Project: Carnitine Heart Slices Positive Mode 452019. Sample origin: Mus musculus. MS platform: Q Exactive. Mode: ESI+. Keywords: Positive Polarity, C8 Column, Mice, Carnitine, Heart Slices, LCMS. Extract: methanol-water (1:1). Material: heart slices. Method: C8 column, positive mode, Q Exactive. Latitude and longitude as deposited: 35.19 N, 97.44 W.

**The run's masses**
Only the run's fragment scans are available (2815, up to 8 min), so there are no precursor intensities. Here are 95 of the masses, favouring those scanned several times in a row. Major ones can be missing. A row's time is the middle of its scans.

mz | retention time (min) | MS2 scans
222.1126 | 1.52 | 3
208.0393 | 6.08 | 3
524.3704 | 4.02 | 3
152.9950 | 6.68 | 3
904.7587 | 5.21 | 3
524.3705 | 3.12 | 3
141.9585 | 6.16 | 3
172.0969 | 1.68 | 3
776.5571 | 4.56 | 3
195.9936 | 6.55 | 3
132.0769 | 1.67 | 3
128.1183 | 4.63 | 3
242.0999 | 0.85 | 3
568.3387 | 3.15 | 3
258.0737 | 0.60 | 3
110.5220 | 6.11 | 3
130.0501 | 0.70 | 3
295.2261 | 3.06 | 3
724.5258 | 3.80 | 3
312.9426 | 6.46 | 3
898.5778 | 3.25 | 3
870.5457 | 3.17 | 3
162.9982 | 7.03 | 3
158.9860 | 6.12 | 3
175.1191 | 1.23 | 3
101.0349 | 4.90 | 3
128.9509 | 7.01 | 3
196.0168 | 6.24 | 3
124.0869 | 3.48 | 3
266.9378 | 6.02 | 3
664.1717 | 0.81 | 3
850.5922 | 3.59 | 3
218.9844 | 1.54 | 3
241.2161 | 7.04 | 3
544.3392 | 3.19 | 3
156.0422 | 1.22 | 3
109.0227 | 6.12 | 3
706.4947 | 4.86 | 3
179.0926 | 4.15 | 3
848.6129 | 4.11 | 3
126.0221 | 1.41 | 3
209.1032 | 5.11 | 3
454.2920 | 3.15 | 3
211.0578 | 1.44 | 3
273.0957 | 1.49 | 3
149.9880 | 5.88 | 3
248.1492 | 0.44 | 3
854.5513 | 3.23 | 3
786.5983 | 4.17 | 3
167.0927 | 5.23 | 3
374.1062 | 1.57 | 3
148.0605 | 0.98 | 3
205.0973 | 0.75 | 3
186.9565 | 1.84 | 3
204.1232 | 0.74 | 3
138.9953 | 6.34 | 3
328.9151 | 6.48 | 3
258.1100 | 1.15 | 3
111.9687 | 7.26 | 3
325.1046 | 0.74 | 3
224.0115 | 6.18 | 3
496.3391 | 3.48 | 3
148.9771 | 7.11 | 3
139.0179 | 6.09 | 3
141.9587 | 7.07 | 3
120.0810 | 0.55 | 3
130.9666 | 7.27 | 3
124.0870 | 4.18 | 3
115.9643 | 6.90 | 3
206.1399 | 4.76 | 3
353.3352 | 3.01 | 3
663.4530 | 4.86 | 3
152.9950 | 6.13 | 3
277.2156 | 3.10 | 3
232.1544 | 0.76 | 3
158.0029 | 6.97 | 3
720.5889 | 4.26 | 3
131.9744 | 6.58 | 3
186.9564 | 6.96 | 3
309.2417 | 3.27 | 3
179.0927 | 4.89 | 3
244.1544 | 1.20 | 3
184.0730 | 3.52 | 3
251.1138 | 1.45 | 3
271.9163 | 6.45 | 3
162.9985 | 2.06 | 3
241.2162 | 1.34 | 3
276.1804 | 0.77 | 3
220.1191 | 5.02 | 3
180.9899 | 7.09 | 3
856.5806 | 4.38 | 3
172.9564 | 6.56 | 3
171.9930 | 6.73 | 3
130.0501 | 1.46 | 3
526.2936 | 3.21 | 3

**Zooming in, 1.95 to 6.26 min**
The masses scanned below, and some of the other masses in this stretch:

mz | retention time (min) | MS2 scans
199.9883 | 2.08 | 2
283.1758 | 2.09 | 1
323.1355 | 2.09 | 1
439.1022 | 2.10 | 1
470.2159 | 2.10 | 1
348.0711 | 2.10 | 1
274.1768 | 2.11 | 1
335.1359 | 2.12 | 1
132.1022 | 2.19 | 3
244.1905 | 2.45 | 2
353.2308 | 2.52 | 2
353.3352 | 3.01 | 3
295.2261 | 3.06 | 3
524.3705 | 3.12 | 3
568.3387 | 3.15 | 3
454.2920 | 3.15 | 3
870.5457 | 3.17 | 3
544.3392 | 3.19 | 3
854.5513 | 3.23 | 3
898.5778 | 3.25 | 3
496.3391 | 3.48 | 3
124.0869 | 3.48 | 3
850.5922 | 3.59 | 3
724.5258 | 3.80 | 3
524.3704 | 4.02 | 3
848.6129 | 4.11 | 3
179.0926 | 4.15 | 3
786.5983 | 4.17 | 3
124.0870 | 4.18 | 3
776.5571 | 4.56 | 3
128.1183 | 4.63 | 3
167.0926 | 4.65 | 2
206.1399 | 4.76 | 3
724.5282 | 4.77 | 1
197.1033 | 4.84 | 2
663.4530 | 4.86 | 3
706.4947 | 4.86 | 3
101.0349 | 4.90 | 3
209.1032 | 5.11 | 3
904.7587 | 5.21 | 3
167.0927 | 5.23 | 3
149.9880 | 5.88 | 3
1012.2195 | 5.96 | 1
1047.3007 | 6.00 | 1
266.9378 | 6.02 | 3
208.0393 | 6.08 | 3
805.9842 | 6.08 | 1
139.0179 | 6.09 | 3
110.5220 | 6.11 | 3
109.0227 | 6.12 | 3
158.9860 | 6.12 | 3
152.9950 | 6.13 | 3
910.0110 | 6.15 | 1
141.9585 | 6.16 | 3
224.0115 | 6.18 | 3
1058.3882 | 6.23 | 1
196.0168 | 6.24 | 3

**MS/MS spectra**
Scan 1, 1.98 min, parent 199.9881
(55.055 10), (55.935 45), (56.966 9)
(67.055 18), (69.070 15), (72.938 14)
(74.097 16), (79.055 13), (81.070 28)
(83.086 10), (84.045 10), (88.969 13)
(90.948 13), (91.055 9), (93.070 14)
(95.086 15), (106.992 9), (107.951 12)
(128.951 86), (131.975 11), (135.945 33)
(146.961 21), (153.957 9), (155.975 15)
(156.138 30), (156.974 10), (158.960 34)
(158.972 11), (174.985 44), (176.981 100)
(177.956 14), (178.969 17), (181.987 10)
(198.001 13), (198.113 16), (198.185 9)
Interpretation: Reads as inorganic or metal-containing ion. Estimated probability 0.80.

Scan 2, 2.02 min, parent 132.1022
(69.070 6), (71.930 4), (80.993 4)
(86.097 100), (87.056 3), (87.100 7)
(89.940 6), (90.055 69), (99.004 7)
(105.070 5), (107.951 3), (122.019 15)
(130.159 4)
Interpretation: Ion formula probably C6H14NO2+. A better scan would help confirm this. Estimated probability 0.87.
Candidates for C6H13NO2 [M+H]+, with the chance of each:
- Leucine, CC(C)CC(N)C(=O)O, p=0.06
- Isoleucine, CCC(C)C(N)C(=O)O, p=0.03
- [methyl(propan-2-yl)amino]methyl formate, CC(C)N(C)COC=O, p=0.03
- none of these, p=0.88
Peak formulas, by exact mass:
- 69.070 = C5H9+
- 86.097 = C5H12N+
- 90.055 = C3H8NO2+

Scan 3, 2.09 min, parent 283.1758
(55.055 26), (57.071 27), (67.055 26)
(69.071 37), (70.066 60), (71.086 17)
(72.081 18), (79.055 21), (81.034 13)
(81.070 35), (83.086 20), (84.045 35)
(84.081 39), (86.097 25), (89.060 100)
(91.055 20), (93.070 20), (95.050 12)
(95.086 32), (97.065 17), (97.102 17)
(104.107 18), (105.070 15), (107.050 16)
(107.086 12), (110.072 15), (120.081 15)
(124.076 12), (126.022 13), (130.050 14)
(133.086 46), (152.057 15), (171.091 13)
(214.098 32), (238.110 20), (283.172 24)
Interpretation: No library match. Formula candidates: C13H23N4O3+ 0.60. The first would be C13H22N4O3 as [M+H]+. If C13H23N4O3+: peaks explained: 171.091 C11H11N2+, 130.050 C5H8NO3+, 124.076 C7H10NO+, 120.081 C8H10N+, 110.072 C5H8N3+, 107.086 C8H11+, 107.050 C7H7O+, 105.070 C8H9+, 104.107 C5H14NO+, 97.102 C7H13+, 97.065 C6H9O+, 95.086 C7H11+, 95.050 C6H7O+, 93.070 C7H9+, 91.055 C7H7+, 86.097 C5H12N+, 84.081 C5H10N+, 84.045 C4H6NO+, 83.086 C6H11+, 81.070 C6H9+, 81.034 C5H5O+, 79.055 C6H7+, 72.081 C4H10N+, 71.086 C5H11+, 70.066 C4H8N+, 69.071 C5H9+, 67.055 C5H7+, 57.071 C4H9+, 55.055 C4H7+.

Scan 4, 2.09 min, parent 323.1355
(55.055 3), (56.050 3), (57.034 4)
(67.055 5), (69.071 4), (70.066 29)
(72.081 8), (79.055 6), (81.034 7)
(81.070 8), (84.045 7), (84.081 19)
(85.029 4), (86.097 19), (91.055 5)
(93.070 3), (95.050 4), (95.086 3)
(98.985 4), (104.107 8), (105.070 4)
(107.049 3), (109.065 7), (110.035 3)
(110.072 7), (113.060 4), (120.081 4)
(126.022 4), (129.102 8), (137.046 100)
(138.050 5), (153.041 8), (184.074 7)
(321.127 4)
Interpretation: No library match. No formula scored well. Small ions: 110.072 C5H8N3+, 109.065 C7H9O+, 104.107 C5H14NO+, 86.097 C5H12N+, 84.081 C5H10N+, 84.045 C4H6NO+, 81.070 C6H9+, 81.034 C5H5O+, 79.055 C6H7+, 72.081 C4H10N+, 70.066 C4H8N+.

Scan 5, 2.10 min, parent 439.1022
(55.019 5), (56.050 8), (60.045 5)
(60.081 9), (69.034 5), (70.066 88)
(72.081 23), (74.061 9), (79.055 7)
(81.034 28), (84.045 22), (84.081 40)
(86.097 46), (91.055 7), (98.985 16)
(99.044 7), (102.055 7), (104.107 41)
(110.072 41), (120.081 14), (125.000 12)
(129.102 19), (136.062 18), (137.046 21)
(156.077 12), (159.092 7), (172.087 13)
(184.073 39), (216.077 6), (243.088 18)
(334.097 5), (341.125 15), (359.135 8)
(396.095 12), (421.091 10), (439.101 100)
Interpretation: Ion formula probably C17H20N4O8P+. Estimated probability 0.62.
Candidates for C17H19N4O8P [M+H]+, with the chance of each:
- Cc1cc2nc3c(O)nc(=O)nc-3n(CC(O)C(O)C3COP(=O)(O)O3)c2cc1C, p=0.48
- none of these, p=0.52
Peak formulas, by exact mass:
- 55.019 = C3H3O+
- 56.050 = C3H6N+
- 60.045 = C2H6NO+
- 60.081 = C3H10N+
- 69.034 = C4H5O+
- 70.066 = C4H8N+
- 72.081 = C4H10N+
- 74.061 = C3H8NO+
- 79.055 = C6H7+
- 81.034 = C5H5O+
- 84.045 = C4H6NO+
- 84.081 = C5H10N+
- 86.097 = C5H12N+
- 91.055 = C7H7+
- 98.985 = H4O4P+
- 99.044 = C5H7O2+
- 102.055 = C4H8NO2+
- 104.107 = C5H14NO+
- 110.072 = C5H8N3+
- 120.081 = C8H10N+
- 125.000 = C2H6O4P+
- 129.102 = C6H13N2O+
- 136.062 = C4H10NO4+
- 156.077 = C6H10N3O2+
- 159.092 = C10H11N2+
- 172.087 = C10H10N3+
- 216.077 = C11H10N3O2+
- 334.097 = C15H17N3O4P+
- 341.125 = C17H17N4O4+
- 359.135 = C17H19N4O5+
- 396.095 = C16H19N3O7P+
- 421.091 = C17H18N4O7P+
- 439.101 = precursor

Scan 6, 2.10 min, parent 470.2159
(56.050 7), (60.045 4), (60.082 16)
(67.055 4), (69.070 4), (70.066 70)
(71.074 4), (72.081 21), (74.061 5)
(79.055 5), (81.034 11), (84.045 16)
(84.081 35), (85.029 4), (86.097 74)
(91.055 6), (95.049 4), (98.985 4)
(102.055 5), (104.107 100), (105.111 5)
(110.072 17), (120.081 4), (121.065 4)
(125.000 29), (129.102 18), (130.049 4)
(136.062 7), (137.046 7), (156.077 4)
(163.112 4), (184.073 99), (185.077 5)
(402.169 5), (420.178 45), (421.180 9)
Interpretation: Ion C19H37NO10P+, likely [M+H]+ of C19H36NO10P; structure open. Estimated probability 0.71. Likely class: Glycerophospholipids. A better scan would help confirm this.
Peak formulas, by exact mass:
- 56.050 = C3H6N+
- 60.045 = C2H6NO+
- 60.082 = C3H10N+
- 67.055 = C5H7+
- 70.066 = C4H8N+
- 72.081 = C4H10N+
- 74.061 = C3H8NO+
- 79.055 = C6H7+
- 81.034 = C5H5O+
- 84.045 = C4H6NO+
- 84.081 = C5H10N+
- 86.097 = C5H12N+
- 91.055 = C7H7+
- 102.055 = C4H8NO2+
- 104.107 = C5H14NO+
- 120.081 = C8H10N+
- 121.065 = C8H9O+
- 125.000 = C2H6O4P+
- 130.049 = C5H8NO3+
- 136.062 = C4H10NO4+
- 137.046 = C4H9O5+
- 163.112 = C11H15O+
- 184.073 = C5H15NO4P+
- 402.169 = C18H29NO7P+
- 420.178 = C18H31NO8P+

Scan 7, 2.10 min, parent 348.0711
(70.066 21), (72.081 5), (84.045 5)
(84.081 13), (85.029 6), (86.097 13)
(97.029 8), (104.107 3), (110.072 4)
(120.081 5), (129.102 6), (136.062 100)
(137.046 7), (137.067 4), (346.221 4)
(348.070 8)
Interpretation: Ion C10H15N5O7P+, likely [M+H]+ of C10H14N5O7P; structure open. Estimated probability 0.72.
Peak formulas, by exact mass:
- 70.066 = C4H8N+
- 72.081 = C4H10N+
- 84.045 = C4H6NO+
- 84.081 = C5H10N+
- 85.029 = C4H5O2+
- 86.097 = C5H12N+
- 97.029 = C5H5O2+
- 110.072 = C5H8N3+
- 120.081 = C8H10N+
- 129.102 = C6H13N2O+
- 137.046 = C5H5N4O+
- 348.070 = precursor

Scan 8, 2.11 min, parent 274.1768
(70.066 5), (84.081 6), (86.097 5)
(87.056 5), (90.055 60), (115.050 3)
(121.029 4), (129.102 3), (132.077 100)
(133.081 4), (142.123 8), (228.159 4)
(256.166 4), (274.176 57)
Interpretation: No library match. Formula candidates: C12H24N3O4+ 0.57. The first would be C12H23N3O4 as [M+H]+. If C12H24N3O4+: peaks explained: 142.123 C8H16NO+, 132.077 C4H10N3O2+, 90.055 C3H8NO2+, 87.056 C3H7N2O+, 86.097 C5H12N+, 84.081 C5H10N+, 70.066 C4H8N+.

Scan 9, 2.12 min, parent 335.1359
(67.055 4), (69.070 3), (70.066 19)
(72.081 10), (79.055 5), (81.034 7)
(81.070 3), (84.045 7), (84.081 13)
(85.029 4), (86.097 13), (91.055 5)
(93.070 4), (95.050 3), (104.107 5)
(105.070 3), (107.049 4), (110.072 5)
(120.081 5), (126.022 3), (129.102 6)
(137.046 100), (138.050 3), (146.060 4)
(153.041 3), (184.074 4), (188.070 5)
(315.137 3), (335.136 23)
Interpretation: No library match. Formula candidates: C15H19N4O5+ 0.11; C16H15N8O+ 0.09. Small ions: 110.072 C5H8N3+, 104.107 C5H14NO+, 91.055 C7H7+, 86.097 C5H12N+, 84.081 C5H10N+, 84.045 C4H6NO+, 81.034 C5H5O+, 79.055 C6H7+, 72.081 C4H10N+, 70.066 C4H8N+.

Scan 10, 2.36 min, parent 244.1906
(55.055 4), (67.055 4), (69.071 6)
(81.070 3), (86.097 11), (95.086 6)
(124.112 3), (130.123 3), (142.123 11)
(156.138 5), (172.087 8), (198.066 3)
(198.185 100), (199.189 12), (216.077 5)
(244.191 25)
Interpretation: Ion C13H26NO3+, likely [M+H]+ of C13H25NO3; structure open. Estimated probability 0.99. Likely class: Carboxylic acids and derivatives.
Peak formulas, by exact mass:
- 69.071 = C5H9+
- 86.097 = C5H12N+
- 95.086 = C7H11+
- 142.123 = C8H16NO+
- 156.138 = C9H18NO+
- 198.185 = C12H24NO+
- 244.191 = precursor

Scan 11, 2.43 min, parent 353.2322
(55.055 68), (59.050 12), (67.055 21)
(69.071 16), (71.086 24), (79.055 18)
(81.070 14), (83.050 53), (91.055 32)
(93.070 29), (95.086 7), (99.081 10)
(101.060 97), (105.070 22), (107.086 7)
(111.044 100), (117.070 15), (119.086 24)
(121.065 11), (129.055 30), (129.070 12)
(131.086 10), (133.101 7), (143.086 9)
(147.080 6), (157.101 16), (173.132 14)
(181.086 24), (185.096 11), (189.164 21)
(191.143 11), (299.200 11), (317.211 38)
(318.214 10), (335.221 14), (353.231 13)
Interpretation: The ion is C20H33O5+. Estimated probability 1.00.
Peak formulas, by exact mass:
- 55.055 = C4H7+
- 59.050 = C3H7O+
- 67.055 = C5H7+
- 69.071 = C5H9+
- 71.086 = C5H11+
- 79.055 = C6H7+
- 81.070 = C6H9+
- 83.050 = C5H7O+
- 91.055 = C7H7+
- 93.070 = C7H9+
- 95.086 = C7H11+
- 99.081 = C6H11O+
- 101.060 = C5H9O2+
- 105.070 = C8H9+
- 107.086 = C8H11+
- 111.044 = C6H7O2+
- 117.070 = C9H9+
- 119.086 = C9H11+
- 121.065 = C8H9O+
- 129.055 = C6H9O3+
- 129.070 = C10H9+
- 131.086 = C10H11+
- 133.101 = C10H13+
- 143.086 = C11H11+
- 147.080 = C10H11O+
- 157.101 = C12H13+
- 173.132 = C13H17+
- 181.086 = C10H13O3+
- 185.096 = C13H13O+
- 189.164 = C14H21+
- 191.143 = C13H19O+
- 299.200 = C20H27O2+
- 317.211 = C20H29O3+
- 335.221 = C20H31O4+
- 353.231 = precursor

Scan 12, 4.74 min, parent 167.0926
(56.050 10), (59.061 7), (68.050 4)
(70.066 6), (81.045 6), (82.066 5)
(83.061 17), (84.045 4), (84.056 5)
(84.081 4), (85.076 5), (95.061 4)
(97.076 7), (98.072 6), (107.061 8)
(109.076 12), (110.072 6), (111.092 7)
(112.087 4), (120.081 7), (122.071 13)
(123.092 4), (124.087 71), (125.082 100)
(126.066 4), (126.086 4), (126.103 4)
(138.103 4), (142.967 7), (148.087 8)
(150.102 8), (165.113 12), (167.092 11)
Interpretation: Ion C7H11N4O+, likely [M+H]+ of C7H10N4O; structure open. Estimated probability 0.70.
Peak formulas, by exact mass:
- 56.050 = C3H6N+
- 59.061 = C2H7N2+
- 70.066 = C4H8N+
- 81.045 = C4H5N2+
- 82.066 = C5H8N+
- 83.061 = C4H7N2+
- 84.056 = C3H6N3+
- 84.081 = C5H10N+
- 85.076 = C4H9N2+
- 97.076 = C5H9N2+
- 98.072 = C4H8N3+
- 107.061 = C6H7N2+
- 109.076 = C6H9N2+
- 110.072 = C5H8N3+
- 111.092 = C6H11N2+
- 112.087 = C5H10N3+
- 122.071 = C6H8N3+
- 124.087 = C6H10N3+
- 125.082 = C5H9N4+
- 126.066 = C5H8N3O+
- 167.092 = precursor

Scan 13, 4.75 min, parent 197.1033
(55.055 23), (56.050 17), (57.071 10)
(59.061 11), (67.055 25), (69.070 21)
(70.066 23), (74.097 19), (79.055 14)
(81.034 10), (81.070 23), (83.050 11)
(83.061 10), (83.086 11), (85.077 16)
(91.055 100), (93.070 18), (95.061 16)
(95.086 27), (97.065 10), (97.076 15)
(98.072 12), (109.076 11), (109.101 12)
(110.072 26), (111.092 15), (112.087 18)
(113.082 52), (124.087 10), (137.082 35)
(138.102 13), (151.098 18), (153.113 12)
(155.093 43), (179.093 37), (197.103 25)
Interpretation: The ion is C8H13N4O2+. A better scan would help confirm this. Estimated probability 0.97.
Peak formulas, by exact mass:
- 55.055 = C4H7+
- 56.050 = C3H6N+
- 57.071 = C4H9+
- 59.061 = C2H7N2+
- 67.055 = C5H7+
- 69.070 = C5H9+
- 70.066 = C4H8N+
- 79.055 = C6H7+
- 81.034 = C5H5O+
- 81.070 = C6H9+
- 83.050 = C5H7O+
- 83.061 = C4H7N2+
- 83.086 = C6H11+
- 85.077 = C4H9N2+
- 95.061 = C5H7N2+
- 97.065 = C6H9O+
- 97.076 = C5H9N2+
- 98.072 = C4H8N3+
- 109.076 = C6H9N2+
- 110.072 = C5H8N3+
- 111.092 = C6H11N2+
- 112.087 = C5H10N3+
- 113.082 = C4H9N4+
- 124.087 = C6H10N3+
- 137.082 = C6H9N4+
- 151.098 = C7H11N4+
- 153.113 = C7H13N4+
- 155.093 = C6H11N4O+
- 179.093 = C8H11N4O+
- 197.103 = precursor

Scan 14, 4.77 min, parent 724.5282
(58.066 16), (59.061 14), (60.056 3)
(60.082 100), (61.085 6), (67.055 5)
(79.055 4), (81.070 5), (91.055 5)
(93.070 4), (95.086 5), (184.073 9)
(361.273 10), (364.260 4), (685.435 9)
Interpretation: Ion formula probably C41H75NO7P+. Estimated probability 0.86. Likely class: Glycerophospholipids. A better scan would help confirm this.
Peak formulas, by exact mass:
- 58.066 = C3H8N+
- 60.082 = C3H10N+
- 67.055 = C5H7+
- 81.070 = C6H9+
- 91.055 = C7H7+
- 95.086 = C7H11+
- 184.073 = C5H15NO4P+
- 361.273 = C23H37O3+
- 364.260 = C18H39NO4P+

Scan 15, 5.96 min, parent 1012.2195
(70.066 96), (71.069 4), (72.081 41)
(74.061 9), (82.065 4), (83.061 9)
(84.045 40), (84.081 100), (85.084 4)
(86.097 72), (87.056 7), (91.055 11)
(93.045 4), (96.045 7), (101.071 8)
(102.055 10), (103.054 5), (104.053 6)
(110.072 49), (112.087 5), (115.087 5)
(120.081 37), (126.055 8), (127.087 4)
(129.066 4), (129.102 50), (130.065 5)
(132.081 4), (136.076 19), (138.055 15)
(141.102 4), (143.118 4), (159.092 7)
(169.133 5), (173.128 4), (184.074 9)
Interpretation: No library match. No formula scored well. Small ions: 159.092 C10H11N2+, 120.081 C8H10N+, 115.087 C5H11N2O+, 110.072 C5H8N3+, 102.055 C4H8NO2+, 101.071 C4H9N2O+, 96.045 C5H6NO+, 91.055 C7H7+, 87.056 C3H7N2O+, 86.097 C5H12N+, 84.081 C5H10N+, 84.045 C4H6NO+, 83.061 C4H7N2+, 74.061 C3H8NO+, 72.081 C4H10N+, 70.066 C4H8N+.

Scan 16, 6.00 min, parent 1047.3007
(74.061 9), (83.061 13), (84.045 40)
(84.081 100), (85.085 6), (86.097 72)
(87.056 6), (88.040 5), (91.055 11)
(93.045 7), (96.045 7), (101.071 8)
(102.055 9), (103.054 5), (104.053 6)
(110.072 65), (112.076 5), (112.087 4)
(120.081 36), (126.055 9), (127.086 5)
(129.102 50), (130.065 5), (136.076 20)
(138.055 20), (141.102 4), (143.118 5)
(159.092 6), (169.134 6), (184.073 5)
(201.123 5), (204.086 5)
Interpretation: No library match. No formula scored well. Small ions: 159.092 C10H11N2+, 120.081 C8H10N+, 110.072 C5H8N3+, 103.054 C8H7+, 102.055 C4H8NO2+, 101.071 C4H9N2O+, 96.045 C5H6NO+, 93.045 C5H5N2+, 91.055 C7H7+, 88.040 C3H6NO2+, 87.056 C3H7N2O+, 86.097 C5H12N+, 84.081 C5H10N+, 84.045 C4H6NO+, 83.061 C4H7N2+, 74.061 C3H8NO+.

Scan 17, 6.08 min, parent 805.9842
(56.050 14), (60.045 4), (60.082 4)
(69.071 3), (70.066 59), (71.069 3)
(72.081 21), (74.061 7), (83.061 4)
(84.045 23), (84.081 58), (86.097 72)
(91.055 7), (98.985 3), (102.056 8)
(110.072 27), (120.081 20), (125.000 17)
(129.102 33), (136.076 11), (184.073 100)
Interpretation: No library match. No formula scored well. Small ions: 120.081 C8H10N+, 110.072 C5H8N3+, 102.056 C4H8NO2+, 91.055 C7H7+, 86.097 C5H12N+, 84.081 C5H10N+, 84.045 C4H6NO+, 74.061 C3H8NO+, 72.081 C4H10N+, 70.066 C4H8N+, 56.050 C3H6N+.

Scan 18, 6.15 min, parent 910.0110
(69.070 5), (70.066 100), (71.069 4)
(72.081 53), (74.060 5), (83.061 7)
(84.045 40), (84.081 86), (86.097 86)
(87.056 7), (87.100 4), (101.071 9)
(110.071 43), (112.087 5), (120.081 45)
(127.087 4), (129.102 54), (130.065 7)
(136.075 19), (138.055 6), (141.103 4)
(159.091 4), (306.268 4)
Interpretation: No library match. No formula scored well. Small ions: 120.081 C8H10N+, 110.071 C5H8N3+, 101.071 C4H9N2O+, 87.056 C3H7N2O+, 86.097 C5H12N+, 84.081 C5H10N+, 84.045 C4H6NO+, 83.061 C4H7N2+, 72.081 C4H10N+, 70.066 C4H8N+.

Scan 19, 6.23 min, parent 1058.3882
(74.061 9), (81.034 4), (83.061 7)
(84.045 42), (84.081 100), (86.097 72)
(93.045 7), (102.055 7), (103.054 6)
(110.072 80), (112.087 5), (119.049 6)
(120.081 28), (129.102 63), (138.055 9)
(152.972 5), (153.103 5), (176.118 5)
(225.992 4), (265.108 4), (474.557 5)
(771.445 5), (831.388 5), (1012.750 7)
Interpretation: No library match. No formula scored well. Small ions: 120.081 C8H10N+, 112.087 C5H10N3+, 110.072 C5H8N3+, 103.054 C8H7+, 102.055 C4H8NO2+, 93.045 C5H5N2+, 86.097 C5H12N+, 84.081 C5H10N+, 84.045 C4H6NO+, 83.061 C4H7N2+, 74.061 C3H8NO+.

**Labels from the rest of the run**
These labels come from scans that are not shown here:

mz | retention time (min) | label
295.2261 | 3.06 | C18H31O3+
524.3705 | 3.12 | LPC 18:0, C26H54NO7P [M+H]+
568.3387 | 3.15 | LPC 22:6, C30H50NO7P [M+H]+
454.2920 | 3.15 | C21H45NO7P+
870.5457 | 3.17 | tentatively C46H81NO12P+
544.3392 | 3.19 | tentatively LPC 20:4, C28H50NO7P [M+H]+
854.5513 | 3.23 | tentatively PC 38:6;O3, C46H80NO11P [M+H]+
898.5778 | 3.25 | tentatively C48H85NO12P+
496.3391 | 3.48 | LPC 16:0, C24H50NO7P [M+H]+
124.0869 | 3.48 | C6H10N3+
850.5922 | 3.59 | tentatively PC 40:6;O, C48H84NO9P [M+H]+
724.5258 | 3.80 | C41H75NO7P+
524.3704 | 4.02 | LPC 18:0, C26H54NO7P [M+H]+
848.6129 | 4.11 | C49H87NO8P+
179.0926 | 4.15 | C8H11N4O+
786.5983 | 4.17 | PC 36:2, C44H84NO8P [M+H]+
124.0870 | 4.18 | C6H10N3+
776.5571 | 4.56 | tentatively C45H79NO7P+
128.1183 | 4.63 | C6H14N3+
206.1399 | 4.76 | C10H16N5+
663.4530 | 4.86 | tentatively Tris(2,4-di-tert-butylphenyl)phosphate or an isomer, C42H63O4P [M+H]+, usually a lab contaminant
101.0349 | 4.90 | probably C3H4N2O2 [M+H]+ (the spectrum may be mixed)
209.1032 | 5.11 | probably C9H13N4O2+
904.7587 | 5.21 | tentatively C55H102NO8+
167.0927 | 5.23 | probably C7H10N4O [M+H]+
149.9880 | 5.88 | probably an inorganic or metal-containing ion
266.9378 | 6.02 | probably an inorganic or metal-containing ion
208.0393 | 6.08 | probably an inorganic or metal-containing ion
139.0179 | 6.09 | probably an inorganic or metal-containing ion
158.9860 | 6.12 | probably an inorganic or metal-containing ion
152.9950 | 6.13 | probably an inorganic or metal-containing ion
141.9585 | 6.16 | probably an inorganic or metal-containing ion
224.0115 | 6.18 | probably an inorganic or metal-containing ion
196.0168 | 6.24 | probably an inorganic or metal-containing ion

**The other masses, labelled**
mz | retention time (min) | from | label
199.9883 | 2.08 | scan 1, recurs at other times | probably an inorganic or metal-containing ion (perhaps background, or a peak's tail)
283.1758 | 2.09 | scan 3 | no label
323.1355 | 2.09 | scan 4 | no label
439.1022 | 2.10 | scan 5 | tentatively C17H20N4O8P+
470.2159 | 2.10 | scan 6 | probably C19H36NO10P [M+H]+
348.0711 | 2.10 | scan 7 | probably C10H14N5O7P [M+H]+
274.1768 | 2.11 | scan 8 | no label
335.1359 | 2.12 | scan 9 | no label
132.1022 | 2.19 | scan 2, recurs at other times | tentatively C6H14NO2+ (perhaps background, or a peak's tail)
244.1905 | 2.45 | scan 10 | probably C13H25NO3 [M+H]+
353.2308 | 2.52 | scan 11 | C20H33O5+
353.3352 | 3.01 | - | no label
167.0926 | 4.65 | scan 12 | probably C7H10N4O [M+H]+
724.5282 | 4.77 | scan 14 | tentatively C41H75NO7P+
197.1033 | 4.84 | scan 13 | probably C8H13N4O2+
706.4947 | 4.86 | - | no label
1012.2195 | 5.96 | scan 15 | no label
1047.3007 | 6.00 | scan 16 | no label
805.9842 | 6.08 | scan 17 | no label
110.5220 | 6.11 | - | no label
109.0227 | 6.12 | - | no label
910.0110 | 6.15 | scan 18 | no label
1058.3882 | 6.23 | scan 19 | no label